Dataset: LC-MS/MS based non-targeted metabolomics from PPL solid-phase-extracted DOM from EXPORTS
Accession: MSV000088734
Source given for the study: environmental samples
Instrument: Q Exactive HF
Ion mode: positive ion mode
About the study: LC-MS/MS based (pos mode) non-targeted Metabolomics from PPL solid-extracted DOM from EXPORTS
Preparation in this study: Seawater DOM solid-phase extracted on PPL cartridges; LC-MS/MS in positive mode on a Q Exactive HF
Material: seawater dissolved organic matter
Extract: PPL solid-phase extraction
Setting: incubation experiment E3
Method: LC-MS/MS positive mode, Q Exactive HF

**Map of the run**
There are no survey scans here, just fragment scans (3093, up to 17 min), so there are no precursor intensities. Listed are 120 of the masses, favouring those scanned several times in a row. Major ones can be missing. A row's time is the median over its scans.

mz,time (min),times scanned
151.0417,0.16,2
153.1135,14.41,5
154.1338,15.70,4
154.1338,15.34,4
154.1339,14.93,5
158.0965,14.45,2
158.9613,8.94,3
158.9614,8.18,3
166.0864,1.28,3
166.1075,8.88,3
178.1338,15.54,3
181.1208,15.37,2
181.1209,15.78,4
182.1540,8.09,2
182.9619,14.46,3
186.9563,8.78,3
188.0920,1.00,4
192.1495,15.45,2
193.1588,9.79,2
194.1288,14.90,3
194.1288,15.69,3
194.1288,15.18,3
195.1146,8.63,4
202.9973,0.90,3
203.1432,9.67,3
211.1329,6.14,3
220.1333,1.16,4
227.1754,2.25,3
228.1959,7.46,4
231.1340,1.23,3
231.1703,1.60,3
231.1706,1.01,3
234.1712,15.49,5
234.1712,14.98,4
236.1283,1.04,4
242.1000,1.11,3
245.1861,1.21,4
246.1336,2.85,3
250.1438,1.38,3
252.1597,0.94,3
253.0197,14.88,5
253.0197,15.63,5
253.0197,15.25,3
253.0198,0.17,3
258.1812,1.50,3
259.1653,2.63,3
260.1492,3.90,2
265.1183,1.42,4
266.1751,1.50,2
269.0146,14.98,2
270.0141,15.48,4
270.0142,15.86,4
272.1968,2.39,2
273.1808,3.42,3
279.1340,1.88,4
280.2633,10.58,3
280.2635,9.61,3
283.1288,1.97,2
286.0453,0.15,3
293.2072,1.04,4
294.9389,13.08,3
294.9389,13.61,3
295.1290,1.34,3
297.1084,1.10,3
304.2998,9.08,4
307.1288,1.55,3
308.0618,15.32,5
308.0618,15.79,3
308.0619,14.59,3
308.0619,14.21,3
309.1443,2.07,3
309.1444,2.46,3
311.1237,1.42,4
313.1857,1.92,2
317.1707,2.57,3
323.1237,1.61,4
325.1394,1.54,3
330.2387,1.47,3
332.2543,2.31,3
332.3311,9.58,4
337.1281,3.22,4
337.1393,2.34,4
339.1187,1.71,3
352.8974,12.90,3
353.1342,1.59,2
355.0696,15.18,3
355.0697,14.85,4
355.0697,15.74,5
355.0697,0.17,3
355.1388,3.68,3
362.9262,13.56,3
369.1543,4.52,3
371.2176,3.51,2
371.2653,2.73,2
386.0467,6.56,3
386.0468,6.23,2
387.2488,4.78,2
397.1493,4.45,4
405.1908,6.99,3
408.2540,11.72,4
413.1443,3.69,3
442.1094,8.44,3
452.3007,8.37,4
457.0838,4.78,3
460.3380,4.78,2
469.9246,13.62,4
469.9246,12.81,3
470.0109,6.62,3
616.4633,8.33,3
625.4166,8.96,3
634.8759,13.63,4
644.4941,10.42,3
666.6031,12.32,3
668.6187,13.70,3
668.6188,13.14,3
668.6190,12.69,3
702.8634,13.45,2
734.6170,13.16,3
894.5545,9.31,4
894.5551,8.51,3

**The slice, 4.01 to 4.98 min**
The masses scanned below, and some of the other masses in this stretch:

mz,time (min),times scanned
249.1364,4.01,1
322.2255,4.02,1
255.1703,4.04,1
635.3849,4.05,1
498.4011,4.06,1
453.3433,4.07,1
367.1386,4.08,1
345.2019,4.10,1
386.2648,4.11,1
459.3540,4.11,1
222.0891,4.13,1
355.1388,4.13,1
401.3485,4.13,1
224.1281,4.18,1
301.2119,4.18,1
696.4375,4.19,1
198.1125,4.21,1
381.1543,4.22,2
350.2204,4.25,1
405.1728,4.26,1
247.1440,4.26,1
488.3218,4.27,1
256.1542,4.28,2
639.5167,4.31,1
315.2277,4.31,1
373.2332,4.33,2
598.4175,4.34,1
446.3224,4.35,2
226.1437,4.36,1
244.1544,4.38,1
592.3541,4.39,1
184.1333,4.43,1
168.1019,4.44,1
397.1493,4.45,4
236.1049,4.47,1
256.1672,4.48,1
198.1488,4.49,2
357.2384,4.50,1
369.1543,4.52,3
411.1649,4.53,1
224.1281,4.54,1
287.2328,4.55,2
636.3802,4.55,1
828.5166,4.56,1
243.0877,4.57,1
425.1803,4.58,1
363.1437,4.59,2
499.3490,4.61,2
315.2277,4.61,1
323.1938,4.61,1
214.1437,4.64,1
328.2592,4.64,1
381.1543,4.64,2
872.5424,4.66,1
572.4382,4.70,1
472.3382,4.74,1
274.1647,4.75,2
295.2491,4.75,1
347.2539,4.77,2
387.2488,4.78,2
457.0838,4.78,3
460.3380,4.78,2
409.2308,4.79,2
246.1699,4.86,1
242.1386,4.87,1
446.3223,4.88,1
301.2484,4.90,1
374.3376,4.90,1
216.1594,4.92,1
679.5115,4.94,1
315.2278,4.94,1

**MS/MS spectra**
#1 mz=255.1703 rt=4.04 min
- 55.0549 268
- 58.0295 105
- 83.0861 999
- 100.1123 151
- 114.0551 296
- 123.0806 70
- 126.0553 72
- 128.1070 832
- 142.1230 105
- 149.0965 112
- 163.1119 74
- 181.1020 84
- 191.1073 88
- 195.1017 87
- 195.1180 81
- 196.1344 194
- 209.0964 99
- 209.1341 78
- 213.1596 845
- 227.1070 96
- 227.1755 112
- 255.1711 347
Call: Ion formula probably C13H23N2O3+.
Peak assignments: 55.0549: C4H7+ | 58.0295: C2H4NO+ | 83.0861: C6H11+ | 100.1123: C6H14N+ | 114.0551: C5H8NO2+ | 123.0806: C8H11O+ | 126.0553: C6H8NO2+ | 128.1070: C7H14NO+ | 142.1230: C8H16NO+ | 149.0965: C10H13O+ | 163.1119: C11H15O+ (loss of C2H8N2O2) | 191.1073: C12H15O2+ | 195.1017: C11H15O3+ (loss of C2H8N2) | 196.1344: C11H18NO2+ (loss of C2H5NO) | 213.1596: C11H21N2O2+ (loss of C2H2O) | 227.1755: C12H23N2O2+ (loss of CO) | 255.1711: precursor
Chance of each structure for C13H22N2O3 [M+H]+: 16% N-[6-(3-methyl-2,5-dioxopyrrolidin-1-yl)hexyl]acetamide, CC(=O)NCCCCCCN1C(=O)CC(C)C1=O | 84% none of these

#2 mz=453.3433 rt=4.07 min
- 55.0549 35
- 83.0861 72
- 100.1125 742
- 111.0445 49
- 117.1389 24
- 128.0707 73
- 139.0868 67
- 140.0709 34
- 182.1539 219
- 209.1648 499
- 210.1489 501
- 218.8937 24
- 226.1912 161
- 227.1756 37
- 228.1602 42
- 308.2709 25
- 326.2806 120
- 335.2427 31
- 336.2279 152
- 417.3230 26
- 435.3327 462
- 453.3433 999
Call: Ion formula C24H45N4O4+; adduct and structure open.
Peak assignments: 55.0549: C4H7+ | 83.0861: C6H11+ | 100.1125: C6H14N+ | 111.0445: C6H7O2+ | 128.0707: C6H10NO2+ | 139.0868: C7H11N2O+ | 140.0709: C7H10NO2+ | 182.1539: C11H20NO+ | 209.1648: C12H21N2O+ | 210.1489: C12H20NO2+ | 226.1912: C12H24N3O+ | 227.1756: C12H23N2O2+ | 228.1602: C12H22NO3+ | 326.2806: C18H36N3O2+ | 453.3433: precursor

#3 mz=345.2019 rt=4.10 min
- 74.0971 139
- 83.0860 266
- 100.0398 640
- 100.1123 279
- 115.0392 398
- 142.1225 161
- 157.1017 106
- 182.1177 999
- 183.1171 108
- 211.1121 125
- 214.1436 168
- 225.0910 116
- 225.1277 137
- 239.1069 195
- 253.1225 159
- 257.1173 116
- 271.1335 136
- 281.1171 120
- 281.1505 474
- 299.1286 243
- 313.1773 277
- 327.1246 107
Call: [M+H]+ of C16H28N2O6; a weak lead is COC(=O)CCC(=O)NCCCCCCNC(=O)CCC(=O)OC or something close to it.
Peak assignments: 74.0971: C4H12N+ | 83.0860: C6H11+ | 100.0398: C4H6NO2+ | 100.1123: C6H14N+ | 115.0392: C5H7O3+ | 142.1225: C8H16NO+ | 157.1017: C12H13+ | 182.1177: C10H16NO2+ | 183.1171: C14H15+ | 211.1121: C15H15O+ | 214.1436: C11H20NO3+ | 281.1505: C14H21N2O4+ | 313.1773: C15H25N2O5+ (loss of CH4O)
Chance of each structure for C16H28N2O6 [M+H]+: 16% COC(=O)CCC(=O)NCCCCCCNC(=O)CCC(=O)OC | 84% none of these

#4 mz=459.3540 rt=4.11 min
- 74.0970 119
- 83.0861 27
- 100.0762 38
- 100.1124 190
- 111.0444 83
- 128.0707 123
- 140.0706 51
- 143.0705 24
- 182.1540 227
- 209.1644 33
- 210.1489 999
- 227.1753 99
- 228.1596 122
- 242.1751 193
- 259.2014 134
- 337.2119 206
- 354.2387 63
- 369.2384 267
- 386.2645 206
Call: By mass alone: 140.0706 C7H10NO2+, 128.0707 C6H10NO2+, 111.0444 C6H7O2+, 100.1124 C6H14N+, 74.0970 C4H12N+. Ranked ion formulas (unconfirmed): C23H47N4O5+ 0.18. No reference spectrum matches.

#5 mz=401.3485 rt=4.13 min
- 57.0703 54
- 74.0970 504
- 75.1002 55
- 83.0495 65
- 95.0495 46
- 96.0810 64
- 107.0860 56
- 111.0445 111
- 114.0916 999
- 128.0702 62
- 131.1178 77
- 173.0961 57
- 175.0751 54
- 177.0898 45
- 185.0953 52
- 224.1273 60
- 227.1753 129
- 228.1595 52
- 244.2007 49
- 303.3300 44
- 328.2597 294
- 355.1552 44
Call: By mass alone: 173.0961 C12H13O+, 131.1178 C6H15N2O+, 114.0916 C6H12NO+, 111.0445 C6H7O2+, 107.0860 C8H11+, 96.0810 C6H10N+, 83.0495 C5H7O+, 74.0970 C4H12N+, 57.0703 C4H9+. Ranked ion formulas (unconfirmed): C21H45N4O3+ 0.12. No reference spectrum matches.

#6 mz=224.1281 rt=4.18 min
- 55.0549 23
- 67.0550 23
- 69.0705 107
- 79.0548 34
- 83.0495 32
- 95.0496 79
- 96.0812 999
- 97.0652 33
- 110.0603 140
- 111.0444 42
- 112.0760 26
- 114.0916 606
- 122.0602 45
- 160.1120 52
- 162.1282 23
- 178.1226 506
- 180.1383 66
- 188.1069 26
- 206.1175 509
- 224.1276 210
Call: Ion formula C12H18NO3+; adduct and structure open.
Peak assignments: 69.0705: C5H9+ | 95.0496: C6H7O+ | 96.0812: C6H10N+ | 110.0603: C6H8NO+ | 111.0444: C6H7O2+ | 114.0916: C6H12NO+ | 122.0602: C7H8NO+ | 160.1120: C11H14N+ (loss of CH2O2 + H2O) | 178.1226: C11H16NO+ (loss of CH2O2) | 180.1383: C11H18NO+ (loss of CO2) | 206.1175: C12H16NO2+ (loss of H2O) | 224.1276: precursor

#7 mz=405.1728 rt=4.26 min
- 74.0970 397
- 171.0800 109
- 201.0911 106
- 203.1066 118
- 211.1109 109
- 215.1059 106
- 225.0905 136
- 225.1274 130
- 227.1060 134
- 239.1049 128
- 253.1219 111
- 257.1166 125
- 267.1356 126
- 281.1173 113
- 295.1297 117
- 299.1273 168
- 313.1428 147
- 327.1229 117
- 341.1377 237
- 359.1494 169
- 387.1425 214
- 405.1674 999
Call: By mass alone: 74.0970 C4H12N+. No confident formula. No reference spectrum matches.

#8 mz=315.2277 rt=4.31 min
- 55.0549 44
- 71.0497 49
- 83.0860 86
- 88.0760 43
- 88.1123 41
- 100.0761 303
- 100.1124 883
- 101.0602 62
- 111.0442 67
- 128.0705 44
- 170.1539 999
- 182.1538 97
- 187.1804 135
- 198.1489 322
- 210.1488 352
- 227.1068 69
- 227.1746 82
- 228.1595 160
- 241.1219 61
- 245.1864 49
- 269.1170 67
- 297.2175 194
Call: Likely formula C16H30N2O4 ([M+H]+, ion C16H31N2O4+).
Peak assignments: 55.0549: C4H7+ | 71.0497: C4H7O+ | 83.0860: C6H11+ | 88.0760: C4H10NO+ | 88.1123: C5H14N+ | 100.0761: C5H10NO+ | 100.1124: C6H14N+ | 101.0602: C5H9O2+ | 111.0442: C6H7O2+ | 128.0705: C6H10NO2+ | 170.1539: C10H20NO+ | 182.1538: C11H20NO+ | 187.1804: C10H23N2O+ | 198.1489: C11H20NO2+ | 210.1488: C12H20NO2+ | 228.1595: C12H22NO3+ (loss of C4H9NO) | 245.1864: C12H25N2O3+ (loss of C4H6O) | 297.2175: C16H29N2O3+ (loss of H2O)

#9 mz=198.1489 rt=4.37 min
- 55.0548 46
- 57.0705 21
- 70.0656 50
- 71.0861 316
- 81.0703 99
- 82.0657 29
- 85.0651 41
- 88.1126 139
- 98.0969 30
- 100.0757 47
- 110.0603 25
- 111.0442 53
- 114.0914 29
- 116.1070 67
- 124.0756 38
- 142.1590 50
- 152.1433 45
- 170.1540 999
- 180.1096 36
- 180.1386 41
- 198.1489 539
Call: Ion formula C11H20NO2+; adduct and structure open.
Peak assignments: 55.0548: C4H7+ | 70.0656: C4H8N+ | 71.0861: C5H11+ | 81.0703: C6H9+ | 85.0651: C5H9O+ | 88.1126: C5H14N+ | 100.0757: C5H10NO+ (loss of C6H10O) | 111.0442: C6H7O2+ (loss of C5H13N) | 116.1070: C6H14NO+ (loss of C5H6O) | 142.1590: C9H20N+ (loss of C2O2) | 152.1433: C10H18N+ (loss of CH2O2) | 170.1540: C10H20NO+ (loss of CO) | 180.1386: C11H18NO+ (loss of H2O) | 198.1489: precursor

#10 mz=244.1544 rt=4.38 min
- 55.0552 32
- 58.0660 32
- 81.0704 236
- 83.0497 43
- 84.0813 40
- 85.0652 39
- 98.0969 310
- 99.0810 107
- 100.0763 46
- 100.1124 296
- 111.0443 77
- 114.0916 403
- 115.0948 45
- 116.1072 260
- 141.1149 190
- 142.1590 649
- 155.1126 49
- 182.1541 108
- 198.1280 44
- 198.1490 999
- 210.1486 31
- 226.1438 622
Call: Ion formula C12H22NO4+; adduct and structure open.
Peak assignments: 81.0704: C6H9+ | 83.0497: C5H7O+ | 84.0813: C5H10N+ | 98.0969: C6H12N+ | 99.0810: C6H11O+ | 100.0763: C5H10NO+ | 100.1124: C6H14N+ | 111.0443: C6H7O2+ | 114.0916: C6H12NO+ | 116.1072: C6H14NO+ | 142.1590: C9H20N+ | 182.1541: C11H20NO+ (loss of CH2O3) | 198.1490: C11H20NO2+ (loss of CH2O2) | 226.1438: C12H20NO3+ (loss of H2O)

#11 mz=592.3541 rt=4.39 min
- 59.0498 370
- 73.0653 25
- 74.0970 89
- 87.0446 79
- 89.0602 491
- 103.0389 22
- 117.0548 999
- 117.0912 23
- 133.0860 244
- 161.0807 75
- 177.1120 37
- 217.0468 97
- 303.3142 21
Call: Likely COC(=O)COCCOCCOCCOCCOCCOCCOCCOCCOCCOCCOCCO (C25H50O14, [M+NH4]+).
Peak assignments: 59.0498: C3H7O+ | 87.0446: C4H7O2+ | 89.0602: C4H9O2+ from *CCOCCO | 117.0548: C5H9O3+ | 133.0860: C6H13O3+ from *CCOCCOCCO | 161.0807: C7H13O4+
Chance of each structure for C25H50O14 [M+NH4]+: 72% COC(=O)COCCOCCOCCOCCOCCOCCOCCOCCOCCOCCOCCO | 28% none of these

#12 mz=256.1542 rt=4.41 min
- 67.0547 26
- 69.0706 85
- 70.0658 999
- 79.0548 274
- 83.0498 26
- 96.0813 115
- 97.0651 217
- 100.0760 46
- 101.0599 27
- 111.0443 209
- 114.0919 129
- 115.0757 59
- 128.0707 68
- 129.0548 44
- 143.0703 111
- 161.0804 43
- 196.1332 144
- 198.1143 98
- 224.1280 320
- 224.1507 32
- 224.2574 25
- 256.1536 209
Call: Ion formula C13H22NO4+; adduct and structure open.
Peak assignments: 69.0706: C5H9+ | 70.0658: C4H8N+ | 79.0548: C6H7+ | 96.0813: C6H10N+ | 97.0651: C6H9O+ | 100.0760: C5H10NO+ | 111.0443: C6H7O2+ | 114.0919: C6H12NO+ | 115.0757: C6H11O2+ | 128.0707: C6H10NO2+ | 129.0548: C6H9O3+ | 143.0703: C7H11O3+ | 161.0804: C7H13O4+ (loss of C6H9N) | 196.1332: C11H18NO2+ (loss of C2H4O2) | 224.1280: C12H18NO3+ (loss of CH4O) | 256.1536: precursor

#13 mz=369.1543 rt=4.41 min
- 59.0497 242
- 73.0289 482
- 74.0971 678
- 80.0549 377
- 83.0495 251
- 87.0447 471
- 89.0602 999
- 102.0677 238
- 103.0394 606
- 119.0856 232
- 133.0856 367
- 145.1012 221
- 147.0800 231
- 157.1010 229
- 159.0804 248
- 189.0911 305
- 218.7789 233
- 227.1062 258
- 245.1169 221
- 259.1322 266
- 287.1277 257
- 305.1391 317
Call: Ion formula C18H25O8+; adduct and structure open.
Peak assignments: 59.0497: C3H7O+ | 73.0289: C3H5O2+ | 83.0495: C5H7O+ | 87.0447: C4H7O2+ | 89.0602: C4H9O2+ | 103.0394: C4H7O3+ | 119.0856: C9H11+ | 133.0856: C6H13O3+ | 145.1012: C11H13+ | 147.0800: C10H11O+ | 157.1010: C12H13+ | 159.0804: C11H11O+ | 189.0911: C12H13O2+ | 287.1277: C17H19O4+ | 305.1391: C17H21O5+ (loss of CH2O2 + H2O)

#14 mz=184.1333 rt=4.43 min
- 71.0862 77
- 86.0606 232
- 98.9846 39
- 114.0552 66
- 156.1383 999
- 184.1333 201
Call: Ion formula C10H18NO2+; adduct and structure open.
Peak assignments: 71.0862: C5H11+ | 86.0606: C4H8NO+ (loss of C6H10O) | 114.0552: C5H8NO2+ (loss of C5H10) | 156.1383: C9H18NO+ (loss of CO) | 184.1333: precursor

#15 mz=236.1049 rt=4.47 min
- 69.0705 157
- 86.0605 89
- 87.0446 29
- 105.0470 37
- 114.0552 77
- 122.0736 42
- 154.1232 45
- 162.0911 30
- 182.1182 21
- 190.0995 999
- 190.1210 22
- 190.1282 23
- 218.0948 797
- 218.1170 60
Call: Ion formula probably C11H19KNO2+. Another ion of the same compound would help confirm this.
Peak assignments: 69.0705: C5H9+ | 86.0605: C4H8NO+ | 114.0552: C5H8NO2+ | 154.1232: C9H16NO+ (loss of C2H3KO) | 190.0995: C10H17KN+ (loss of CH2O2) | 218.0948: C11H17KNO+ (loss of H2O)

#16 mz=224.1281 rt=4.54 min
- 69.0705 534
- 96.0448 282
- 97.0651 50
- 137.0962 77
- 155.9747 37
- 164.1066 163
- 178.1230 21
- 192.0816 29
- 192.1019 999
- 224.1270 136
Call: Ion formula C12H18NO3+; adduct and structure open.
Peak assignments: 69.0705: C5H9+ | 96.0448: C5H6NO+ | 97.0651: C6H9O+ | 137.0962: C9H13O+ (loss of C3H5NO2) | 164.1066: C10H14NO+ (loss of C2H4O2) | 192.1019: C11H14NO2+ (loss of CH4O) | 224.1270: precursor

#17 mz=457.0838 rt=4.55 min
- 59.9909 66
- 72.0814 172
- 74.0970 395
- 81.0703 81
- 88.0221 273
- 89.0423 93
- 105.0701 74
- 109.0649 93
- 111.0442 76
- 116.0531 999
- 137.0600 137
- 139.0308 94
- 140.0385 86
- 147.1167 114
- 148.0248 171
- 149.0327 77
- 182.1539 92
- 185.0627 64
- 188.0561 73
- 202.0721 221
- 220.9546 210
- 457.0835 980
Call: By mass alone: 111.0442 C6H7O2+, 109.0649 C7H9O+, 105.0701 C8H9+, 81.0703 C6H9+, 74.0970 C4H12N+, 72.0814 C4H10N+. No confident formula. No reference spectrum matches.

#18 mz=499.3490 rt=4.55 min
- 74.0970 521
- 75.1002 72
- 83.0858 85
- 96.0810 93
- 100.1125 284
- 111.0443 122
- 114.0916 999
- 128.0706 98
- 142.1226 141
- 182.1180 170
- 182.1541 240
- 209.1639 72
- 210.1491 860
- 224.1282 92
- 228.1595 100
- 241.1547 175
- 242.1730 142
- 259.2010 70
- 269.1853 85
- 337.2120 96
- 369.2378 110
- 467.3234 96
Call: Likely formula C25H46N4O6 ([M+H]+, ion C25H47N4O6+).
Peak assignments: 74.0970: C4H12N+ | 83.0858: C6H11+ | 96.0810: C6H10N+ | 100.1125: C6H14N+ | 111.0443: C6H7O2+ | 114.0916: C6H12NO+ | 128.0706: C6H10NO2+ | 142.1226: C8H16NO+ | 182.1180: C10H16NO2+ | 182.1541: C11H20NO+ | 210.1491: C12H20NO2+ | 224.1282: C12H18NO3+ | 228.1595: C12H22NO3+ | 241.1547: C12H21N2O3+ | 467.3234: C24H43N4O5+ (loss of CH4O)

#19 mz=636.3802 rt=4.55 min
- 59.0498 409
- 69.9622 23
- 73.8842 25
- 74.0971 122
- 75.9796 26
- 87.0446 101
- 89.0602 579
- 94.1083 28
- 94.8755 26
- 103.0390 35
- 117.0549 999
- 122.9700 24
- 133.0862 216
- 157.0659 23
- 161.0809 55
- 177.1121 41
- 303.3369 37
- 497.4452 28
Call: Likely COC(=O)COCCOCCOCCOCCOCCOCCOCCOCCOCCOCCOCCOCCO (C27H54O15, [M+NH4]+). Class: Carboxylic acids and derivatives.
Peak assignments: 59.0498: C3H7O+ | 87.0446: C4H7O2+ | 89.0602: C4H9O2+ from *CCOCCO | 117.0549: C5H9O3+ | 133.0862: C6H13O3+ from *CCOCCOCCO | 161.0809: C7H13O4+ | 177.1121: C8H17O4+ from *CCOCCOCCOCCO
Chance of each structure for C27H54O15 [M+NH4]+: 73% COC(=O)COCCOCCOCCOCCOCCOCCOCCOCCOCCOCCOCCOCCO | 6% O=C(O)CCOCCOCCOCCOCCOCCOCCOCCOCCOCCOCCOCCOCCO | 21% none of these

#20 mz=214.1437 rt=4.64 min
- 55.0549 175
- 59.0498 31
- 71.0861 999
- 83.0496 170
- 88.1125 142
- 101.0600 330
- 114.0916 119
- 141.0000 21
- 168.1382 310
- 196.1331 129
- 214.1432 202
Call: Likely formula C11H19NO3 ([M+H]+, ion C11H20NO3+).
Peak assignments: 55.0549: C4H7+ | 71.0861: C5H11+ | 83.0496: C5H7O+ | 88.1125: C5H14N+ | 101.0600: C5H9O2+ | 114.0916: C6H12NO+ | 168.1382: C10H18NO+ (loss of CH2O2) | 196.1331: C11H18NO2+ (loss of H2O) | 214.1432: precursor
Chance of each structure for C11H19NO3 [M+H]+: 7% CCC(C)CNC(=O)CC=CCC(=O)O (in silico) | 4% CCCCCNC(=O)CC=CCC(=O)O (in silico) | 89% none of these

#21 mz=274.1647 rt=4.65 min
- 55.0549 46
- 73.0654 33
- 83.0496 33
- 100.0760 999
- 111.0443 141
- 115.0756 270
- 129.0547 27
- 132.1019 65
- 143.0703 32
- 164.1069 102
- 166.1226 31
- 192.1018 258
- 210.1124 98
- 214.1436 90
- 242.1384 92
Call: Likely formula C13H23NO5 ([M+H]+, ion C13H24NO5+).
Peak assignments: 55.0549: C4H7+ | 100.0760: C5H10NO+ | 111.0443: C6H7O2+ | 115.0756: C6H11O2+ | 132.1019: C6H14NO2+ | 164.1069: C10H14NO+ | 192.1018: C11H14NO2+ | 210.1124: C11H16NO3+ | 214.1436: C11H20NO3+ (loss of C2H4O2) | 242.1384: C12H20NO4+ (loss of CH4O)

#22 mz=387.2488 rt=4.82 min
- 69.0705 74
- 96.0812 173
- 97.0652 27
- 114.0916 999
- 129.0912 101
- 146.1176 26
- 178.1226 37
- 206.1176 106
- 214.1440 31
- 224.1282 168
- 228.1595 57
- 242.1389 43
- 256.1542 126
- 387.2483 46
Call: Likely formula C19H34N2O6 ([M+H]+, ion C19H35N2O6+).
Peak assignments: 69.0705: C5H9+ | 96.0812: C6H10N+ | 114.0916: C6H12NO+ | 129.0912: C7H13O2+ | 206.1176: C12H16NO2+ | 224.1282: C12H18NO3+ | 228.1595: C12H22NO3+ | 242.1389: C12H20NO4+ | 256.1542: C13H22NO4+ | 387.2483: precursor

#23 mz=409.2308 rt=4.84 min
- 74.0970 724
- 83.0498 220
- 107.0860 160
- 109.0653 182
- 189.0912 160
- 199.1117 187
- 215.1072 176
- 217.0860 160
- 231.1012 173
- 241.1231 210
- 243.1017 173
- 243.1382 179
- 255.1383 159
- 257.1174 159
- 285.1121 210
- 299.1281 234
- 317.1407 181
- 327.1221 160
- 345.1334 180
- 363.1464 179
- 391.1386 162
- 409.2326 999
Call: Elutes with scan 22, and together they fit one molecule, C19H34N2O6, as [M+H]+ there and [M+Na]+ here. That would make the ion C19H34N2NaO6+.
Peak assignments: 74.0970: C4H12N+ | 83.0498: C5H7O+ | 107.0860: C8H11+ | 109.0653: C7H9O+ | 189.0912: C12H13O2+ | 199.1117: C14H15O+ | 215.1072: C14H15O2+ | 217.0860: C13H13O3+ | 241.1231: C16H17O2+ | 243.1382: C16H19O2+ | 255.1383: C17H19O2+ | 257.1174: C16H17O3+ | 409.2326: precursor

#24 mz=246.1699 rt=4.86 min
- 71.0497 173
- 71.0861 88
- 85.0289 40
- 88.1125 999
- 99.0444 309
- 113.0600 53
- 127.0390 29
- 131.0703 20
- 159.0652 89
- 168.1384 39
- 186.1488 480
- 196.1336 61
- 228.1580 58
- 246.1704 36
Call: Ion formula C12H24NO4+; adduct and structure open.
Peak assignments: 71.0497: C4H7O+ | 71.0861: C5H11+ | 88.1125: C5H14N+ | 99.0444: C5H7O2+ | 113.0600: C6H9O2+ | 159.0652: C7H11O4+ (loss of C5H13N) | 186.1488: C10H20NO2+ (loss of C2H4O2) | 196.1336: C11H18NO2+ | 246.1704: precursor

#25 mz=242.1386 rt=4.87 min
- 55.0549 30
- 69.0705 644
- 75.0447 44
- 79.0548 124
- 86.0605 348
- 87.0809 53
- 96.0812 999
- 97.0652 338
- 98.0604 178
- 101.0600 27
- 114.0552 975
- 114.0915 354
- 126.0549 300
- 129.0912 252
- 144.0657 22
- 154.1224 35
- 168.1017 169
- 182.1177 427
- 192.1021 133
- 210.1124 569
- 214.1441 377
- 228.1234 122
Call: Ion formula C12H20NO4+; adduct and structure open.
Peak assignments: 69.0705: C5H9+ | 75.0447: C3H7O2+ | 79.0548: C6H7+ | 86.0605: C4H8NO+ | 87.0809: C5H11O+ | 96.0812: C6H10N+ | 97.0652: C6H9O+ | 98.0604: C5H8NO+ | 114.0552: C5H8NO2+ | 114.0915: C6H12NO+ | 126.0549: C6H8NO2+ | 129.0912: C7H13O2+ | 168.1017: C9H14NO2+ (loss of C3H6O2) | 182.1177: C10H16NO2+ (loss of C2H4O2) | 192.1021: C11H14NO2+ | 210.1124: C11H16NO3+ (loss of CH4O) | 214.1441: C11H20NO3+ (loss of CO) | 228.1234: C11H18NO4+ (loss of CH2)

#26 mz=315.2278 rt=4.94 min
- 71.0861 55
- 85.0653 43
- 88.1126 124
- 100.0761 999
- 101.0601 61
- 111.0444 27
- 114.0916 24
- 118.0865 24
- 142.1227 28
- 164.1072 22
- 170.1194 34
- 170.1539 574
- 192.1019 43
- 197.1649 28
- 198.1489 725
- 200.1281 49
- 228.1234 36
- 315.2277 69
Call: Likely formula C16H30N2O4 ([M+H]+, ion C16H31N2O4+).
Peak assignments: 71.0861: C5H11+ | 85.0653: C5H9O+ | 88.1126: C5H14N+ | 100.0761: C5H10NO+ | 101.0601: C5H9O2+ | 170.1539: C10H20NO+ | 198.1489: C11H20NO2+ | 200.1281: C10H18NO3+ | 315.2277: precursor
Chance of each structure for C16H30N2O4 [M+H]+: 11% CCCCCNC(=O)CCCCC(=O)NCCCCC(=O)O (in silico) | 89% none of these

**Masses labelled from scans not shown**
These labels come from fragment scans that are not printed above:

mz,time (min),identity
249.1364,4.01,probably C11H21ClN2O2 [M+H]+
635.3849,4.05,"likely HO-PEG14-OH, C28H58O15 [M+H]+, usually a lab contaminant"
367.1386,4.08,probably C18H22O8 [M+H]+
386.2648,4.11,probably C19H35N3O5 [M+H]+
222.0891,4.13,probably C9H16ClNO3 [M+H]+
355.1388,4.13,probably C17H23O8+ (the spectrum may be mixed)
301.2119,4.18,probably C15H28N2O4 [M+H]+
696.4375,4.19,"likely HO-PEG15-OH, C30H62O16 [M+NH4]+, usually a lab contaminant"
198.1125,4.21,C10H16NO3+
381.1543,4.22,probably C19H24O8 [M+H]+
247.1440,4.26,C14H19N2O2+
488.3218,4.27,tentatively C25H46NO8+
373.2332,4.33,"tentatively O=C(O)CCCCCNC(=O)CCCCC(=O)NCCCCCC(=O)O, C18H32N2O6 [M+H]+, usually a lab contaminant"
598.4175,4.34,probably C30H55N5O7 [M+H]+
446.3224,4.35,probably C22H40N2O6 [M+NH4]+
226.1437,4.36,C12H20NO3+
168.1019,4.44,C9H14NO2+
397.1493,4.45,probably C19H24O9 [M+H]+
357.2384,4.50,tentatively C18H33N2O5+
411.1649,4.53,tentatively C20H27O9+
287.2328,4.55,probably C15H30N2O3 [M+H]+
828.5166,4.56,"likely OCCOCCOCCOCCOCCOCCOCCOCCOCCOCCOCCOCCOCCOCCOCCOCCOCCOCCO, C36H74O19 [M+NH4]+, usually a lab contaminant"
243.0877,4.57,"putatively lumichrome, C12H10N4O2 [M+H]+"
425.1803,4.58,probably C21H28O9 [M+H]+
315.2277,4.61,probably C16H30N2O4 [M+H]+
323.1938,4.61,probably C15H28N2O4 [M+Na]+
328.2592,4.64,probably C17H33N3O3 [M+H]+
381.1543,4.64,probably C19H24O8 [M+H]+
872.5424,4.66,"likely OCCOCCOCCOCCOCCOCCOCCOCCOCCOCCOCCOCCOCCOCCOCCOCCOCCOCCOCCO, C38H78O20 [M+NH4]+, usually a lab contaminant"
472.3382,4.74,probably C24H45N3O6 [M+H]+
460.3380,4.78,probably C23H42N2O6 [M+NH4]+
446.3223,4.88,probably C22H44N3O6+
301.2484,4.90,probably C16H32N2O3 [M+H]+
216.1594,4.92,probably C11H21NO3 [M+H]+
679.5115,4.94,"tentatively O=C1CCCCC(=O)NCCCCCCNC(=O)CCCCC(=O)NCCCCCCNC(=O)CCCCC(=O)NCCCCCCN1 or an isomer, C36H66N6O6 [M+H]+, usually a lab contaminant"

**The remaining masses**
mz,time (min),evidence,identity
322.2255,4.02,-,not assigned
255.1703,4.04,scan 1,tentatively C13H23N2O3+
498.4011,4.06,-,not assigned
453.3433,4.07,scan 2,C24H45N4O4+
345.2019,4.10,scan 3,"tentatively COC(=O)CCC(=O)NCCCCCCNC(=O)CCC(=O)OC or an isomer, C16H28N2O6 [M+H]+, usually a lab contaminant"
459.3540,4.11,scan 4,not assigned
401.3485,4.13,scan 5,not assigned
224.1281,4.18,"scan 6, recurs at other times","C12H18NO3+ (perhaps background, or a peak's tail)"
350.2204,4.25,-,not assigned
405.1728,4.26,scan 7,not assigned
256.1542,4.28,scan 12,C13H22NO4+
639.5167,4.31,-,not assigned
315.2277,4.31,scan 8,probably C16H30N2O4 [M+H]+
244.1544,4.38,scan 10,C12H22NO4+
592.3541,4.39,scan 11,"likely COC(=O)COCCOCCOCCOCCOCCOCCOCCOCCOCCOCCOCCO, C25H50O14 [M+NH4]+, usually a lab contaminant"
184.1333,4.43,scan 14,C10H18NO2+
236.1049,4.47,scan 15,tentatively C11H19KNO2+
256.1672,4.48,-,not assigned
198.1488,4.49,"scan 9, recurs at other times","C11H20NO2+ (perhaps background, or a peak's tail)"
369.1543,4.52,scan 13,C18H25O8+
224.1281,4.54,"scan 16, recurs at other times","C12H18NO3+ (perhaps background, or a peak's tail)"
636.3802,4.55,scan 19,"likely COC(=O)COCCOCCOCCOCCOCCOCCOCCOCCOCCOCCOCCOCCO, C27H54O15 [M+NH4]+, usually a lab contaminant"
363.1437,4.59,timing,probably [M+H-H2O]+ of the molecule that gives 381.1543 (C19H24O8)
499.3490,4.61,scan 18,probably C25H46N4O6 [M+H]+
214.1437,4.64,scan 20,probably C11H19NO3 [M+H]+
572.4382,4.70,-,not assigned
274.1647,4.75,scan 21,probably C13H23NO5 [M+H]+
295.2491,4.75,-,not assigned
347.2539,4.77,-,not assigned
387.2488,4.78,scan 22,probably C19H34N2O6 [M+H]+
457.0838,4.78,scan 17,not assigned
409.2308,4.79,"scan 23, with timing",probably [M+Na]+ of the molecule that gives 387.2488 (C19H34N2O6)
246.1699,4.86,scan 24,C12H24NO4+
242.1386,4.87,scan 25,C12H20NO4+
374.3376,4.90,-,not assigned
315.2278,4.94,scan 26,probably C16H30N2O4 [M+H]+

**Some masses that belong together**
- At 4.64 min, 2 masses probably come from one molecule, C19H24O8: 381.1543 [M+H]+ and 363.1437 [M+H-H2O]+.
- At 4.78 min, 2 masses probably come from one molecule, C19H34N2O6: 387.2488 [M+H]+ and 409.2308 [M+Na]+.